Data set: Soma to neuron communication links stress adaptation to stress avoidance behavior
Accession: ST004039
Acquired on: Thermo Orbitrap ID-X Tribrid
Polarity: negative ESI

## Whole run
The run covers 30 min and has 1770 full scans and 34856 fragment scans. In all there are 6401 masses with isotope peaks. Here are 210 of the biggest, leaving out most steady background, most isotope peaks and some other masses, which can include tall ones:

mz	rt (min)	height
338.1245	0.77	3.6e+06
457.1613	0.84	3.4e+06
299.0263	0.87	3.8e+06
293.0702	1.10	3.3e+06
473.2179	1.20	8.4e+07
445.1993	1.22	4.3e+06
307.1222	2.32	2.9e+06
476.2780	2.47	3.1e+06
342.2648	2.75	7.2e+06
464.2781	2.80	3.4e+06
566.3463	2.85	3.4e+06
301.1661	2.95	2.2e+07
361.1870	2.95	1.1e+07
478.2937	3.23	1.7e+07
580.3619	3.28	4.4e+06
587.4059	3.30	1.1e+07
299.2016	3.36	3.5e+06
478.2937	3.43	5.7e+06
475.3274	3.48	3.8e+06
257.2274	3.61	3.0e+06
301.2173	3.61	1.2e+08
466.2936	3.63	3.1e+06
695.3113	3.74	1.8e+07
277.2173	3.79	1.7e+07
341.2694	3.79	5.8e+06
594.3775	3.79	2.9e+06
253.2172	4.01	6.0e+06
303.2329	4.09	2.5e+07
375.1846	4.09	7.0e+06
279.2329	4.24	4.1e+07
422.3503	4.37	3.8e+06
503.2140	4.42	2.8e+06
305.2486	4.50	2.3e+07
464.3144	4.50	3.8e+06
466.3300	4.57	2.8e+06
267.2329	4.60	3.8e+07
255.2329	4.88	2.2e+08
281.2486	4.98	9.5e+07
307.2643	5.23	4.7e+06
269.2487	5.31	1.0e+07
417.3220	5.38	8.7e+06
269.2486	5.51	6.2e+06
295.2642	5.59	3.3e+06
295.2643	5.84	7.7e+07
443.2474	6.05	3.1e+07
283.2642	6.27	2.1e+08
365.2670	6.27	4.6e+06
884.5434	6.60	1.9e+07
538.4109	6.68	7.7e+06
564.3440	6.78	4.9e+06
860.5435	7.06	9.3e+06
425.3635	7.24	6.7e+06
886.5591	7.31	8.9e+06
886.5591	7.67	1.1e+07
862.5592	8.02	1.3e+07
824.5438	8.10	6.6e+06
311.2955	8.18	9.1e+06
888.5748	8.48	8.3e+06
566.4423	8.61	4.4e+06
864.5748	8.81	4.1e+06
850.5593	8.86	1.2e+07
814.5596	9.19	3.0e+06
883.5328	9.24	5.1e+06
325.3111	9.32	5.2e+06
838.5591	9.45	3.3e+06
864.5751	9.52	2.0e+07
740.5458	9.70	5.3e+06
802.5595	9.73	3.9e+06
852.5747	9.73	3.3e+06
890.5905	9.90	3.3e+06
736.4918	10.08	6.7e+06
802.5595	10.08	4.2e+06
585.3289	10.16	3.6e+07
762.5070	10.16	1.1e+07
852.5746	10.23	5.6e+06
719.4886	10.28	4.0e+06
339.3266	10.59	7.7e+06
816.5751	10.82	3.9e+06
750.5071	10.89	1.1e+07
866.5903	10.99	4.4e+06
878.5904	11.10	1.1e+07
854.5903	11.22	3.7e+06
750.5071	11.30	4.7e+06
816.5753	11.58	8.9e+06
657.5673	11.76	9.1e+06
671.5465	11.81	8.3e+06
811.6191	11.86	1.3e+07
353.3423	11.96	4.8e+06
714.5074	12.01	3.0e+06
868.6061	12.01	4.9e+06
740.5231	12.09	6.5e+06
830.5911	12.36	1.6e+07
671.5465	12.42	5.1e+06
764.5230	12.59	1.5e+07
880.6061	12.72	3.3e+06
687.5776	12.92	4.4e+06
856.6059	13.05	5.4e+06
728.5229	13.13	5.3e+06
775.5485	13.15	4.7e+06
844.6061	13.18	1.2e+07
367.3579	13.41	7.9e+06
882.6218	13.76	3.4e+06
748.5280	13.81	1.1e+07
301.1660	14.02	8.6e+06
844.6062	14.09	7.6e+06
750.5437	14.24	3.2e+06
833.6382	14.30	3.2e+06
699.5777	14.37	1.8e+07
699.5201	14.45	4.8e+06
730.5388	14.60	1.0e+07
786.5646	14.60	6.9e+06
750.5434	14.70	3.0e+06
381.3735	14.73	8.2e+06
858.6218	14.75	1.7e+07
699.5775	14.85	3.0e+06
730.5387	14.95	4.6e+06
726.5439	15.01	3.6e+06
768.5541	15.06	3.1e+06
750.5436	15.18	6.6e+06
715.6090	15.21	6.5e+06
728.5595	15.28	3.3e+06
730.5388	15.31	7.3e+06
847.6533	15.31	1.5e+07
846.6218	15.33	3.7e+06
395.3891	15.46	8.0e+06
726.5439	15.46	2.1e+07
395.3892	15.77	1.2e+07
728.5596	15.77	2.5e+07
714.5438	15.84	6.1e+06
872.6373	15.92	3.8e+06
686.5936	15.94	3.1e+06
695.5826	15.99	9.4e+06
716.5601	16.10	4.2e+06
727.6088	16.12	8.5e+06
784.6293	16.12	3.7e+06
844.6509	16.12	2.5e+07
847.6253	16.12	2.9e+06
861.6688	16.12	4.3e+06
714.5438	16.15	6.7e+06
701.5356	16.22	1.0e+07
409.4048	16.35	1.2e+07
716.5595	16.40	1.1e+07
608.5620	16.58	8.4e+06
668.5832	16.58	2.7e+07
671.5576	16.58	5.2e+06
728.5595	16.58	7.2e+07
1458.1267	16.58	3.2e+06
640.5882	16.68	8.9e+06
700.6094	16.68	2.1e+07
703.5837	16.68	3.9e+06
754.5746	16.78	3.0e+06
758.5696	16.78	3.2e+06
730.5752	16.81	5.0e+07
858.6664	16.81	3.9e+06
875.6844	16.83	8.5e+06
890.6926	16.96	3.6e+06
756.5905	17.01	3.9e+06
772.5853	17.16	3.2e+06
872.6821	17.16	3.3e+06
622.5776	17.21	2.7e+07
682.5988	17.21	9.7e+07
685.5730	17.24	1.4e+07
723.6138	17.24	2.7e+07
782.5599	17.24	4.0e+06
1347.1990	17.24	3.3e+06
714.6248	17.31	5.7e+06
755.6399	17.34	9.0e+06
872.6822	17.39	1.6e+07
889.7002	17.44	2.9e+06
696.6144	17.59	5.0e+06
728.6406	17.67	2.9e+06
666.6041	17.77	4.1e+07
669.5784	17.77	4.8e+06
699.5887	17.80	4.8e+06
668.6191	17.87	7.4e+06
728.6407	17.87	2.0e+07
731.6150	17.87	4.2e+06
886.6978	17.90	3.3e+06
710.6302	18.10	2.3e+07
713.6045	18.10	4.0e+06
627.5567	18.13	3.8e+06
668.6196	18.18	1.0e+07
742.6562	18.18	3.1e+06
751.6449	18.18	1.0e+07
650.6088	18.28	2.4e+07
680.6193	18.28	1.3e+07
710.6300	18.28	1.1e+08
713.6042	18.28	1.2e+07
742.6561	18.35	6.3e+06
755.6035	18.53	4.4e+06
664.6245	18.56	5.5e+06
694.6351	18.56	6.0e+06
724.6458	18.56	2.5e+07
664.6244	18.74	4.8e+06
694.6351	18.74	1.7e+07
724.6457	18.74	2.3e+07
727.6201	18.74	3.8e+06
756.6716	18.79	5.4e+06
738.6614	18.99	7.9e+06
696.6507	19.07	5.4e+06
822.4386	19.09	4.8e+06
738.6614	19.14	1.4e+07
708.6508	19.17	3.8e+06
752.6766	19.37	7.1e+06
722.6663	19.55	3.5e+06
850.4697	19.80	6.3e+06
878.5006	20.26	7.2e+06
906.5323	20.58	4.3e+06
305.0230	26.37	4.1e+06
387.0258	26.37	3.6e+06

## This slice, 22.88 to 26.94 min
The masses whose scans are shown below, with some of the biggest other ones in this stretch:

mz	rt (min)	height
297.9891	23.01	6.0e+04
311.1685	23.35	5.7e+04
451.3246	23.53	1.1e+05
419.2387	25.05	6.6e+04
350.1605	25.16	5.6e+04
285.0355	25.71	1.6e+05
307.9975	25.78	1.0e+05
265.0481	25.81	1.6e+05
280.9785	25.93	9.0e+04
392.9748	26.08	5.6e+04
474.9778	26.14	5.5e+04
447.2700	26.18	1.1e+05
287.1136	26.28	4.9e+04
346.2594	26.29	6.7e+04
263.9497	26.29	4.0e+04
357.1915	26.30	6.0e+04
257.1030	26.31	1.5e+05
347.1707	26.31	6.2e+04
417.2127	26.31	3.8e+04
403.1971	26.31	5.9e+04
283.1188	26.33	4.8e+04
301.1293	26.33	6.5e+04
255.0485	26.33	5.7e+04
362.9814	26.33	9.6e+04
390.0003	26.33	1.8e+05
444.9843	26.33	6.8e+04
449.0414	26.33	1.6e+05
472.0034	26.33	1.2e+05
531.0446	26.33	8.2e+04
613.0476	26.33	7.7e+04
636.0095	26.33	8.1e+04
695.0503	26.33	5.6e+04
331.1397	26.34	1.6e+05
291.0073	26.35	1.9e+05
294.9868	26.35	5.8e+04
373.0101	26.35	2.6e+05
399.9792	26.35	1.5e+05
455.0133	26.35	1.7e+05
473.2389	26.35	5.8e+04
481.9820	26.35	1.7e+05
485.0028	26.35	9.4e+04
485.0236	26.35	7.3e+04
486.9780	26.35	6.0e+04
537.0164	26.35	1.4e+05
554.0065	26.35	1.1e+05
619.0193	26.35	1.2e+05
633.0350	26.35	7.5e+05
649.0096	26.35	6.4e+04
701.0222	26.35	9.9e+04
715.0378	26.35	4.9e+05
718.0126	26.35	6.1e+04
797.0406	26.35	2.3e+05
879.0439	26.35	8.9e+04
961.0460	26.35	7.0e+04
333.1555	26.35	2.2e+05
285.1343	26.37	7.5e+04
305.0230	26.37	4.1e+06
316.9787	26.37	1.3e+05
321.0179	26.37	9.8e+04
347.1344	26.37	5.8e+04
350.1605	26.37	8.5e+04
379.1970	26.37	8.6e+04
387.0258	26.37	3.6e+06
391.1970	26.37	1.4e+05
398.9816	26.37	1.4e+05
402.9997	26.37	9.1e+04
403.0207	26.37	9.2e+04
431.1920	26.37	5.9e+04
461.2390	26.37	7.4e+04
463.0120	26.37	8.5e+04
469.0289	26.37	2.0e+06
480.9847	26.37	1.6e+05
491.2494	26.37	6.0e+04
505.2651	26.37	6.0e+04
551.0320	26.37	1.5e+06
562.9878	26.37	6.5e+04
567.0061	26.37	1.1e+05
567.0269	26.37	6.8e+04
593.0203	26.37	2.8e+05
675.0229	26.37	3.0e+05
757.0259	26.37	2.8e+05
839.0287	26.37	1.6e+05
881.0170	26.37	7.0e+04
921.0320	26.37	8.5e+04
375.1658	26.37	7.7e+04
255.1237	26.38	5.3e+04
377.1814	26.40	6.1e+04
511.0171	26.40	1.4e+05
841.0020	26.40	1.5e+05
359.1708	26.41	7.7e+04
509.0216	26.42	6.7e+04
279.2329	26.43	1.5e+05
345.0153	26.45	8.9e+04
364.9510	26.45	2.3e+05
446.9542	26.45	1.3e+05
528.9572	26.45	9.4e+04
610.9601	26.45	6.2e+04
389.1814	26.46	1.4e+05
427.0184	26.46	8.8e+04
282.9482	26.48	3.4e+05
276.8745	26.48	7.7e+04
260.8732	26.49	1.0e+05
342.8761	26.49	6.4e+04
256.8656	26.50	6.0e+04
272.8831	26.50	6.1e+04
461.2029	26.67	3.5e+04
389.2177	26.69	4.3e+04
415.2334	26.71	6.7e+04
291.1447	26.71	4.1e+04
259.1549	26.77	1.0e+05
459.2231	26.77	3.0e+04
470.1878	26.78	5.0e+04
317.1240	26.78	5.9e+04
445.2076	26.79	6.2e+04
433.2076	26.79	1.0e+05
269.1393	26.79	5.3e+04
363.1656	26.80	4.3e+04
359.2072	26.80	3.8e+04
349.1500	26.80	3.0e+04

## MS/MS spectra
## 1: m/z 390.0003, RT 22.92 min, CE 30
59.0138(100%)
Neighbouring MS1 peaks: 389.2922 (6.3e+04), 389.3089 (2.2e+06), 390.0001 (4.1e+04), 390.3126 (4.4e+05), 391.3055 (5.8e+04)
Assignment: Reads as salt cluster ion (C8H12NO11Na4-). The spectrum may be mixed.

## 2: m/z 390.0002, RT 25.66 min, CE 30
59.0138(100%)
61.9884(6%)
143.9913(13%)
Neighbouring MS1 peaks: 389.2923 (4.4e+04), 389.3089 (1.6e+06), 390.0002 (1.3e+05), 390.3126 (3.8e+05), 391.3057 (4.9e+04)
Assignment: Reads as salt cluster ion (C8H12NO11Na4-). The spectrum may be mixed.

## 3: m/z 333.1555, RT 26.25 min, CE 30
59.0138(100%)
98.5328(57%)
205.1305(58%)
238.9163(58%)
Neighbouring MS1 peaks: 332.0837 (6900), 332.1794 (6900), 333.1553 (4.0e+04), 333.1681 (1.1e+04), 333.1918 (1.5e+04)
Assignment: Tentative composition C15H25O8-. A better scan would help confirm this.

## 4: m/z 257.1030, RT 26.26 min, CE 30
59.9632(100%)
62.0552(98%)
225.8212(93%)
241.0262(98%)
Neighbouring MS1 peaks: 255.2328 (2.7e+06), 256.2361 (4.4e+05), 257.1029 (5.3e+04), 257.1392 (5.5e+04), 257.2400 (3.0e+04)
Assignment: Tentative composition C12H17O6-. A better scan would help confirm this. The spectrum may be mixed.

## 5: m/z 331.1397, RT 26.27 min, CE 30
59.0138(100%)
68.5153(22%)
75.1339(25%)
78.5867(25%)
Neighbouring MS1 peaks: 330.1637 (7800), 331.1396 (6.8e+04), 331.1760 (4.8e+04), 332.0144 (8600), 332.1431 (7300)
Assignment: The ion is C15H23O8-. A better scan would help confirm this.
Annotated peaks: 59.0138 C2H3O2-

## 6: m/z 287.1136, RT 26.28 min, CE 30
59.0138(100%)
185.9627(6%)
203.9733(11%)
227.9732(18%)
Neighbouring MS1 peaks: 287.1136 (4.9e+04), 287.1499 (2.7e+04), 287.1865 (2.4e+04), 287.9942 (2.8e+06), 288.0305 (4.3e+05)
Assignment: The ion is C13H19O7-. A better scan would help confirm this. The spectrum may be mixed.
Annotated peaks: 59.0138 C2H3O2-

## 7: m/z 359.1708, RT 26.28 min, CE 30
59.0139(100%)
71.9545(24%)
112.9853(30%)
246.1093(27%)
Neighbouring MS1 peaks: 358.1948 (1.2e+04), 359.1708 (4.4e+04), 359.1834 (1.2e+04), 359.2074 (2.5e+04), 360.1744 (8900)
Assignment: Tentative composition C17H27O8-. The spectrum may be mixed.
Annotated peaks: 59.0139 C2H3O2-

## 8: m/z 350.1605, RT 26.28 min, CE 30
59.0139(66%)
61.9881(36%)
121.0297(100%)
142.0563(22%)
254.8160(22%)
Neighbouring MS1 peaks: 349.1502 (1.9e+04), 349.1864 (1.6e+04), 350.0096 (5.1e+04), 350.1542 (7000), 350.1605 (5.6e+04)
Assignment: The ion is C18H24NO6-.
Annotated peaks: 59.0139 C2H3O2-; 121.0297 C7H5O2-

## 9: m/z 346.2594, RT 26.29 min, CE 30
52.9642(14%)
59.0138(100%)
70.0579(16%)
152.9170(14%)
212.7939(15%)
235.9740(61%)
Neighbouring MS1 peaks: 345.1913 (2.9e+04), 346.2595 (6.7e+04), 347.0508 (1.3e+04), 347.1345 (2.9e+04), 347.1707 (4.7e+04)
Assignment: Tentative composition C18H36NO5-. Some main peaks are unassigned, so the spectrum may be mixed.

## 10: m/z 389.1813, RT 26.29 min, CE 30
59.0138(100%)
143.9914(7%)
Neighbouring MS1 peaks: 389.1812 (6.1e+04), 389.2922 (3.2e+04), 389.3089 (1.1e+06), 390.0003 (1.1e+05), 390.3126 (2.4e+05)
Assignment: Tentative composition C18H29O9-. A better scan would help confirm this. The spectrum may be mixed.
Annotated peaks: 59.0138 C2H3O2-

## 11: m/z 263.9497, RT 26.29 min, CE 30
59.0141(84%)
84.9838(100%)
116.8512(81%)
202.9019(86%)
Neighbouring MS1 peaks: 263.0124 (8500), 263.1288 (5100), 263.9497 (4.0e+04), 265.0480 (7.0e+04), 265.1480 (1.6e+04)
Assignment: Likely inorganic or metal-containing ion.

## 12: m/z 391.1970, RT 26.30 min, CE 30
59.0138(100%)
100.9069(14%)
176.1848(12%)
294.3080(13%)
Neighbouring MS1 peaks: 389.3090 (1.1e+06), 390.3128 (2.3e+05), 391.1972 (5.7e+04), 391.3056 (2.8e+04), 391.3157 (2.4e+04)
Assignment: Tentative composition C18H31O9-. The spectrum may be mixed.
Annotated peaks: 59.0138 C2H3O2-

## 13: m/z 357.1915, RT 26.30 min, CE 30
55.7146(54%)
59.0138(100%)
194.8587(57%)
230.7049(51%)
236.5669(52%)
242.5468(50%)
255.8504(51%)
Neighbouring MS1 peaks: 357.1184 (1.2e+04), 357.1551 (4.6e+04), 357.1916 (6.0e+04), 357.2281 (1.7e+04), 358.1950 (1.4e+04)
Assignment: Tentative composition C18H29O7-. Some main peaks are unassigned, so the spectrum may be mixed. The spectrum may be mixed.

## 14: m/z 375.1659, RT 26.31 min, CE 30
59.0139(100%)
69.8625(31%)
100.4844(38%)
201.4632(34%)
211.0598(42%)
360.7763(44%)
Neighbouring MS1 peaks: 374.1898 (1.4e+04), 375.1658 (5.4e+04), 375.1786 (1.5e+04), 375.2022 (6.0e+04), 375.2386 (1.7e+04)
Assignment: Tentative composition C17H27O9-. Some main peaks are unassigned, so the spectrum may be mixed. The spectrum may be mixed.

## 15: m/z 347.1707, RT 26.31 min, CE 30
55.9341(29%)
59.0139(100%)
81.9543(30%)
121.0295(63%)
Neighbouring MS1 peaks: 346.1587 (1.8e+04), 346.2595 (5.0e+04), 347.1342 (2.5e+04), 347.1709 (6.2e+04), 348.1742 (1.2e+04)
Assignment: Tentative composition C16H27O8-.
Annotated peaks: 59.0139 C2H3O2-; 121.0295 C7H5O2-

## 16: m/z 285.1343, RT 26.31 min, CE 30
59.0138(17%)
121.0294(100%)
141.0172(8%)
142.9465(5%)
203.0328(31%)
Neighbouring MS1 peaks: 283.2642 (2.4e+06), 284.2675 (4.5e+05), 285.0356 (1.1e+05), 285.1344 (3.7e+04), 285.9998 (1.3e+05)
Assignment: Tentative composition C14H21O6-. The spectrum may be mixed.
Annotated peaks: 59.0138 C2H3O2-; 121.0294 C7H5O2-

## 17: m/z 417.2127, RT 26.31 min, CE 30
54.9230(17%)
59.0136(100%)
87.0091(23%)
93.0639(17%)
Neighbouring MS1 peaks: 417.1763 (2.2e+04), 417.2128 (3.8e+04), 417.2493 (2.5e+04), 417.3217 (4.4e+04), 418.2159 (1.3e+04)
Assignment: Tentative composition C20H33O9-. The spectrum may be mixed.
Annotated peaks: 59.0136 C2H3O2-; 87.0091 C3H3O3-

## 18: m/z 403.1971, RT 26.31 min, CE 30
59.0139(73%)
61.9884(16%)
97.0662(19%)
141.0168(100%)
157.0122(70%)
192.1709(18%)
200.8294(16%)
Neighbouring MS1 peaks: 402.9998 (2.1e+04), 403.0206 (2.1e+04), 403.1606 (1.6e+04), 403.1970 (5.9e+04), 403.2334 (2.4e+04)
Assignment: Tentative composition C19H31O9-. This ion alone may not settle the call. Some main peaks are unassigned, so the spectrum may be mixed. The spectrum may be mixed.

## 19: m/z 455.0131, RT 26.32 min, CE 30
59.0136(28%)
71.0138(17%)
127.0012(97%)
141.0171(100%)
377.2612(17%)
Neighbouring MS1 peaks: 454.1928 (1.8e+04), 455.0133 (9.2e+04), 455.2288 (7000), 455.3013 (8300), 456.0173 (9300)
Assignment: Unknown.

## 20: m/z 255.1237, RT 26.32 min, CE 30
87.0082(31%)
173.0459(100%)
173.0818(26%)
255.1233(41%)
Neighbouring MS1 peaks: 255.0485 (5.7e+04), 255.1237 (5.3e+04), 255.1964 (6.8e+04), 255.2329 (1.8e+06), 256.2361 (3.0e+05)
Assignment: Tentative composition C13H19O5-. The spectrum may be mixed.
Annotated peaks: 87.0082 C3H3O3-; 173.0459 C7H9O5-; 173.0818 C8H13O4-; 255.1233 C13H19O5- (precursor)

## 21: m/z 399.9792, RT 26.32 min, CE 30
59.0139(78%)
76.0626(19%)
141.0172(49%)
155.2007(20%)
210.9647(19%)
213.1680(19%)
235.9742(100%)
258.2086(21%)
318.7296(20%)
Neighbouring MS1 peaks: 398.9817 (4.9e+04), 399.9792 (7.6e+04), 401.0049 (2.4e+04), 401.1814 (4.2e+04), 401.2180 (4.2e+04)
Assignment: Reads as salt cluster ion (C8H14NO10PNa2K-). The spectrum may be mixed.

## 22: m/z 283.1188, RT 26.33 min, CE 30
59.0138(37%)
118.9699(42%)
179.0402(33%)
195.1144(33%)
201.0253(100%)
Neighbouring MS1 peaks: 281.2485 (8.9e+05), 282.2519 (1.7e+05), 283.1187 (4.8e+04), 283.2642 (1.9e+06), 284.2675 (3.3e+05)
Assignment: Tentative composition C14H19O6-. This ion alone may not settle the call. The spectrum may be mixed.

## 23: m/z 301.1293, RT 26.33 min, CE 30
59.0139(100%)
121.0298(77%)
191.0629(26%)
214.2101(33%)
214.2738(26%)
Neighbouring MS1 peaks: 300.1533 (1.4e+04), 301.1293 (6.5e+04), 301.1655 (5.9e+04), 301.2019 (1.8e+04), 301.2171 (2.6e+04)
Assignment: Tentative composition C14H21O7-. The spectrum may be mixed.
Annotated peaks: 59.0139 C2H3O2-; 121.0298 C7H5O2-

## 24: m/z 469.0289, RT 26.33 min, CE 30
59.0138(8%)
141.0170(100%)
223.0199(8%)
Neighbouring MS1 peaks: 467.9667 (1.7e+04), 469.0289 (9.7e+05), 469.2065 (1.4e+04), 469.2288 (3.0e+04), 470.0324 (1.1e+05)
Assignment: Reads as salt cluster ion (C12H18O12Na5-).

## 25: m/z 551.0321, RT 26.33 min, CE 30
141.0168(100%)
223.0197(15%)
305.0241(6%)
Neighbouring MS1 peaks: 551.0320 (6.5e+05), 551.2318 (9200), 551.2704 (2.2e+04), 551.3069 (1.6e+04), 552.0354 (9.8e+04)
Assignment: Reads as salt cluster ion (C14H21O14Na6-).

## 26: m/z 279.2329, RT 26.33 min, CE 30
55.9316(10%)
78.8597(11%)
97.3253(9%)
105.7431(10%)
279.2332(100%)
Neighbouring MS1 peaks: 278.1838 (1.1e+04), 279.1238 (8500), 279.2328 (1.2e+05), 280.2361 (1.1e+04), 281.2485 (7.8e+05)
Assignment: The ion is C18H31O2-. A better scan would help confirm this.

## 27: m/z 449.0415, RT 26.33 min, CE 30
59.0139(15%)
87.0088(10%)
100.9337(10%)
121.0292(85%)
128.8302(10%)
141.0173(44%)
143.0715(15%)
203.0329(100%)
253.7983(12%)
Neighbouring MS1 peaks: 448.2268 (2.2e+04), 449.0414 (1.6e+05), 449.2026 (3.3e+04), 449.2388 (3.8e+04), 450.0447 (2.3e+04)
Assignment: No confident match or formula.

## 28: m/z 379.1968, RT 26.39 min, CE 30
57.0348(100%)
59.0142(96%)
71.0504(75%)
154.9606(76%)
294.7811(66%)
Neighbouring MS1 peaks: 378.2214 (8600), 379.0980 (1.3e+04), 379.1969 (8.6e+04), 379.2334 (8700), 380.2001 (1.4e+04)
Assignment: The ion is C17H31O9-.
Annotated peaks: 57.0348 C3H5O-; 59.0142 C2H3O2-; 71.0504 C4H7O-

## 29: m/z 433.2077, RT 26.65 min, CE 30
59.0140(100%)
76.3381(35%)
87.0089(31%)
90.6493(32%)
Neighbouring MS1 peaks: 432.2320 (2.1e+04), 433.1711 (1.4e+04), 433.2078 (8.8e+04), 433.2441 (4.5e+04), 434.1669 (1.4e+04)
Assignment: The ion is C20H33O10-. The spectrum may be mixed.
Annotated peaks: 59.0140 C2H3O2-; 87.0089 C3H3O3-

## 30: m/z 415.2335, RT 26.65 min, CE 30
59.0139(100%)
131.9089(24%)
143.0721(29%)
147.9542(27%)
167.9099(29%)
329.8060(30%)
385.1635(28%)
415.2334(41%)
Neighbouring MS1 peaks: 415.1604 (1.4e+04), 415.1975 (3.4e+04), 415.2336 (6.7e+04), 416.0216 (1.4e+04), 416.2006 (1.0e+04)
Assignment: The ion is C21H35O8-. A better scan would help confirm this. The spectrum may be mixed.

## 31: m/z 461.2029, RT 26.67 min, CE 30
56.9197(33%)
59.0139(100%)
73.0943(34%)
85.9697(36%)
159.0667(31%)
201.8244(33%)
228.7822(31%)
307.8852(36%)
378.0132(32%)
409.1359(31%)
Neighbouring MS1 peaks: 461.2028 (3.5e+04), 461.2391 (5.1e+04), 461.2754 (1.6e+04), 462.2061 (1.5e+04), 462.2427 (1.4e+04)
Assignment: Tentative composition C21H33O11-. A better scan would help confirm this. Some main peaks are unassigned, so the spectrum may be mixed. The spectrum may be mixed.

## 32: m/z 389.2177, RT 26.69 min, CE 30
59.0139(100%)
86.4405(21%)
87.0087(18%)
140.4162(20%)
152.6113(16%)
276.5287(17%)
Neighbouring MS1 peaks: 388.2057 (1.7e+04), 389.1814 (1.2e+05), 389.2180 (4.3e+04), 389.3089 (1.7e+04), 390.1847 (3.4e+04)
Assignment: The ion is C19H33O8-. The spectrum may be mixed.
Annotated peaks: 59.0139 C2H3O2-; 87.0087 C3H3O3-

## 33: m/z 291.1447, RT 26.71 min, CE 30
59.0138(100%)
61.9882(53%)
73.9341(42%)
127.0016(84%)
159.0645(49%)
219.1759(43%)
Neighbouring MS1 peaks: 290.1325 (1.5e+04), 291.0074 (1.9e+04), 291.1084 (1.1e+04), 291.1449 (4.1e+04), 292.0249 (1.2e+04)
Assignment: The ion is C13H23O7-. This ion alone may not settle the call. Some main peaks are unassigned, so the spectrum may be mixed.

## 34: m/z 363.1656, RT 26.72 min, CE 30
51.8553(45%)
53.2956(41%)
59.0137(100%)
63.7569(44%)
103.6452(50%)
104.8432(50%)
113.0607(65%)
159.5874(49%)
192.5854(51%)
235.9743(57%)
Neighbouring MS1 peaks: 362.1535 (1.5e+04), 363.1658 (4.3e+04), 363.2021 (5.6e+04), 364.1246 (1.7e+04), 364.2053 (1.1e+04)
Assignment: The ion is C16H27O9-. Some main peaks are unassigned, so the spectrum may be mixed. The spectrum may be mixed.

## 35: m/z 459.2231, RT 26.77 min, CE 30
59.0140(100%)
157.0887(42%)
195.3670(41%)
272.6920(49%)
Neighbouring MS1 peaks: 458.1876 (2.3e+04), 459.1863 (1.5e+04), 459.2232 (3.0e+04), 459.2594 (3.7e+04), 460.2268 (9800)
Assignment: Tentative composition C22H35O10-. This ion alone may not settle the call. Some main peaks are unassigned, so the spectrum may be mixed. The spectrum may be mixed.

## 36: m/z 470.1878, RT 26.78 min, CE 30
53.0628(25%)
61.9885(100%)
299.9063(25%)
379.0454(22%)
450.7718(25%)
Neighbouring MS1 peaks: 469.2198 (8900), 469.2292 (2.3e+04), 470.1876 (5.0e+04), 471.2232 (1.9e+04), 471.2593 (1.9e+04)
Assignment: Ranked ion formulas (unconfirmed): C18H32NO13- 0.10.

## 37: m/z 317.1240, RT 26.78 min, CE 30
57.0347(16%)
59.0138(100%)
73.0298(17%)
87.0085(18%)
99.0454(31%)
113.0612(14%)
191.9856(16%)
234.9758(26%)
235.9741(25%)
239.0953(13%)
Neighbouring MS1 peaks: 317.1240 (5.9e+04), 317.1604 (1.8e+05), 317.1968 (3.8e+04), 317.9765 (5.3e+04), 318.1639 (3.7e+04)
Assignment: Tentative composition C14H21O8-. A better scan would help confirm this. The spectrum may be mixed.
Annotated peaks: 57.0347 C3H5O-; 59.0138 C2H3O2-; 73.0298 C3H5O2-; 87.0085 C3H3O3-; 99.0454 C5H7O2-; 113.0612 C6H9O2-

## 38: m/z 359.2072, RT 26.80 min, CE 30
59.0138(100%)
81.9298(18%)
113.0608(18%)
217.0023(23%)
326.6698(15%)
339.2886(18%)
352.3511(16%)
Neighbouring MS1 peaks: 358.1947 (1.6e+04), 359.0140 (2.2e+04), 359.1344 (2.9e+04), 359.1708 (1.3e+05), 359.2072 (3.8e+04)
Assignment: Tentative composition C18H31O7-. The spectrum may be mixed.
Annotated peaks: 59.0138 C2H3O2-; 113.0608 C6H9O2-

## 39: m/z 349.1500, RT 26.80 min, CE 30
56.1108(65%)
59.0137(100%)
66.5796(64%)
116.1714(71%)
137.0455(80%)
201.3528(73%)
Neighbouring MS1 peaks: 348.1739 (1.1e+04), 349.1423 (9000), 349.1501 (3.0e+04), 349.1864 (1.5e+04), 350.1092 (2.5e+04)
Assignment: Tentative composition C15H25O9-. A better scan would help confirm this. Some main peaks are unassigned, so the spectrum may be mixed. The spectrum may be mixed.

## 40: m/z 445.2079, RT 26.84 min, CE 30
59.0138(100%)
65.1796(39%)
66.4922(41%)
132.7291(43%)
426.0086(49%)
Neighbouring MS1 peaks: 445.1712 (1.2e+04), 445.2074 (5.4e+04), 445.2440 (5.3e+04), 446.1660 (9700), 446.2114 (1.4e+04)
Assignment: Tentative composition C21H33O10-. This ion alone may not settle the call. Some main peaks are unassigned, so the spectrum may be mixed. The spectrum may be mixed.

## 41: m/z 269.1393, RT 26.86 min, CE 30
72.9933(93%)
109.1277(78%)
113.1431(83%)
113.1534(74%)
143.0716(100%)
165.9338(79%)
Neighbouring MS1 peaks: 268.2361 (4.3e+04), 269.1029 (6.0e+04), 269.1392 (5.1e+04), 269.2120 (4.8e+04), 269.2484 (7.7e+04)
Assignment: Tentative composition C14H21O5-. The spectrum may be mixed.

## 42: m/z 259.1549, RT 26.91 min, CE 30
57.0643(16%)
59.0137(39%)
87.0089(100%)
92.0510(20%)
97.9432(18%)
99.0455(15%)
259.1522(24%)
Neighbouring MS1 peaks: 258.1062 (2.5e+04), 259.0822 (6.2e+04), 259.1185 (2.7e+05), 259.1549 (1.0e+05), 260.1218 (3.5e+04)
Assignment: The ion is C13H23O5-.
Annotated peaks: 59.0137 C2H3O2-; 87.0089 C3H3O3-; 99.0455 C5H7O2-; 259.1522 C13H23O5- (precursor)

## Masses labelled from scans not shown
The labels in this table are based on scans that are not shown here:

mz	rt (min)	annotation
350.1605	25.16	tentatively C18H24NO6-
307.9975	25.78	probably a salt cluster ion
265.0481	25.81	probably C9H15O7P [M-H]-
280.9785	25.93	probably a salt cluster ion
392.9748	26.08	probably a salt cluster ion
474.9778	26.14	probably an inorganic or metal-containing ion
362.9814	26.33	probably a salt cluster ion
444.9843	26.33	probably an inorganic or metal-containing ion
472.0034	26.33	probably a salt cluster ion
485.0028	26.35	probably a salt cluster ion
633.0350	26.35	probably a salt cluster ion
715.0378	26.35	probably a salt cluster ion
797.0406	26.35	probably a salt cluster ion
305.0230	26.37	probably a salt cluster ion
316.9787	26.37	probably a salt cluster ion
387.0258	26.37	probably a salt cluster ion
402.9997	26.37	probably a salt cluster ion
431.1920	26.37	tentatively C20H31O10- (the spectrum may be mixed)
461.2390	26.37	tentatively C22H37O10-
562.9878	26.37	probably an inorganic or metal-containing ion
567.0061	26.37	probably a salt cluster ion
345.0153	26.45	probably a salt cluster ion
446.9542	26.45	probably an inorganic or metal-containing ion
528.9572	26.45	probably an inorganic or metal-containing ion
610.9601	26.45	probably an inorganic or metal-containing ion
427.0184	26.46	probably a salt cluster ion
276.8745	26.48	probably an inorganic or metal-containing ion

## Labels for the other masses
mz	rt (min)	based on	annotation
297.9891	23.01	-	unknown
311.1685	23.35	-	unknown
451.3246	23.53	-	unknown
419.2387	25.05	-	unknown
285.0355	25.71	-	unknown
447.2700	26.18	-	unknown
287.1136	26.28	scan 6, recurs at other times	probably C13H19O7- (the spectrum may be mixed) (perhaps background, or a peak's tail)
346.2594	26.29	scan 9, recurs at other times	tentatively C18H36NO5- (the spectrum may be mixed) (perhaps background, or a peak's tail)
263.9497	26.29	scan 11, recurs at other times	probably an inorganic or metal-containing ion (perhaps background, or a peak's tail)
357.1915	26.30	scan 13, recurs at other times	tentatively C18H29O7- (the spectrum may be mixed) (perhaps background, or a peak's tail)
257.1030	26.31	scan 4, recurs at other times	tentatively C12H17O6- (the spectrum may be mixed) (perhaps background, or a peak's tail)
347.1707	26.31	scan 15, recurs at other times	tentatively C16H27O8- (perhaps background, or a peak's tail)
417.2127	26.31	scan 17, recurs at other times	tentatively C20H33O9- (the spectrum may be mixed) (perhaps background, or a peak's tail)
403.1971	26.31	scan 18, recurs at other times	tentatively C19H31O9- (the spectrum may be mixed) (perhaps background, or a peak's tail)
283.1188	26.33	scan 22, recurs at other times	tentatively C14H19O6- (the spectrum may be mixed) (perhaps background, or a peak's tail)
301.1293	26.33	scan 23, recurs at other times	tentatively C14H21O7- (the spectrum may be mixed) (perhaps background, or a peak's tail)
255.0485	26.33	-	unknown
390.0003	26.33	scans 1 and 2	probably a salt cluster ion
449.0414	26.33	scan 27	unknown
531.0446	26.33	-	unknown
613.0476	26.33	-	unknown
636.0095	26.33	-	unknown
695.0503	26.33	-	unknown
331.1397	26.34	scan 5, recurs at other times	probably C15H23O8- (perhaps background, or a peak's tail)
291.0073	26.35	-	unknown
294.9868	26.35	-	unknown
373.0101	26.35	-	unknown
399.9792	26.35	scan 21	probably a salt cluster ion
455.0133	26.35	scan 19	unknown
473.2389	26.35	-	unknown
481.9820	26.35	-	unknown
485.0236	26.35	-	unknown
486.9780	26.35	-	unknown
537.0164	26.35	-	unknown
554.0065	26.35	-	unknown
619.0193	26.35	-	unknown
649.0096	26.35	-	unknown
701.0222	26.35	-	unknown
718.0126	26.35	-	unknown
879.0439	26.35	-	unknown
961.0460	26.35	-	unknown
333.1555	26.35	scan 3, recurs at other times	tentatively C15H25O8- (perhaps background, or a peak's tail)
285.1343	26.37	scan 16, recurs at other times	tentatively C14H21O6- (the spectrum may be mixed) (perhaps background, or a peak's tail)
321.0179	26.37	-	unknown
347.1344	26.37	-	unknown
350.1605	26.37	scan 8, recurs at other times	C18H24NO6- (perhaps background, or a peak's tail)
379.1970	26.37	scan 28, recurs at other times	C17H31O9- (perhaps background, or a peak's tail)
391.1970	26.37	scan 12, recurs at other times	tentatively C18H31O9- (the spectrum may be mixed) (perhaps background, or a peak's tail)
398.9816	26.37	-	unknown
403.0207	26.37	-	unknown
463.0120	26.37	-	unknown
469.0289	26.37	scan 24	probably a salt cluster ion
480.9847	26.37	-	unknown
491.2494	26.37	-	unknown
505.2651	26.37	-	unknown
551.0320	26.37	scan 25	probably a salt cluster ion
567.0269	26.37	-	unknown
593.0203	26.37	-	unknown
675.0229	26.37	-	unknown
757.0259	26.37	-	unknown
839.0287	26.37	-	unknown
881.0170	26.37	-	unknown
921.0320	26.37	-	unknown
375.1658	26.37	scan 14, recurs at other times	tentatively C17H27O9- (the spectrum may be mixed) (perhaps background, or a peak's tail)
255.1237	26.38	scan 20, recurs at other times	tentatively C13H19O5- (the spectrum may be mixed) (perhaps background, or a peak's tail)
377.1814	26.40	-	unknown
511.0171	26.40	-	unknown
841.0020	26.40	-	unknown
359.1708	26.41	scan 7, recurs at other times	tentatively C17H27O8- (the spectrum may be mixed) (perhaps background, or a peak's tail)
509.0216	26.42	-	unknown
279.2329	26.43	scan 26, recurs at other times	probably C18H31O2- (perhaps background, or a peak's tail)
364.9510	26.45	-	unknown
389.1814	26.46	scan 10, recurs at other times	tentatively C18H29O9- (the spectrum may be mixed) (perhaps background, or a peak's tail)
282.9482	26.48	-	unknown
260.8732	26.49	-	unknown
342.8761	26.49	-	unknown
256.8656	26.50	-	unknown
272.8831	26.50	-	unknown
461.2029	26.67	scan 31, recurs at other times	tentatively C21H33O11- (the spectrum may be mixed) (perhaps background, or a peak's tail)
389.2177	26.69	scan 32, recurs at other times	C19H33O8- (the spectrum may be mixed) (perhaps background, or a peak's tail)
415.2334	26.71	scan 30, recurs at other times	probably C21H35O8- (the spectrum may be mixed) (perhaps background, or a peak's tail)
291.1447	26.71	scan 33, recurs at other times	probably C13H23O7- (the spectrum may be mixed) (perhaps background, or a peak's tail)
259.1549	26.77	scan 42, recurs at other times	C13H23O5- (perhaps background, or a peak's tail)
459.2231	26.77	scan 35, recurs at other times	tentatively C22H35O10- (the spectrum may be mixed) (perhaps background, or a peak's tail)
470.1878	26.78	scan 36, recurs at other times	unknown (perhaps background, or a peak's tail)
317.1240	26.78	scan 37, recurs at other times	tentatively C14H21O8- (the spectrum may be mixed) (perhaps background, or a peak's tail)
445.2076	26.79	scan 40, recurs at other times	tentatively C21H33O10- (the spectrum may be mixed) (perhaps background, or a peak's tail)
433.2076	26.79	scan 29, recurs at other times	C20H33O10- (the spectrum may be mixed) (perhaps background, or a peak's tail)
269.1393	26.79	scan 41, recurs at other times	tentatively C14H21O5- (the spectrum may be mixed) (perhaps background, or a peak's tail)
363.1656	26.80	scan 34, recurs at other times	probably C16H27O9- (the spectrum may be mixed) (perhaps background, or a peak's tail)
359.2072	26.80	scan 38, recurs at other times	tentatively C18H31O7- (the spectrum may be mixed) (perhaps background, or a peak's tail)
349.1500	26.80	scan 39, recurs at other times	tentatively C15H25O9- (the spectrum may be mixed) (perhaps background, or a peak's tail)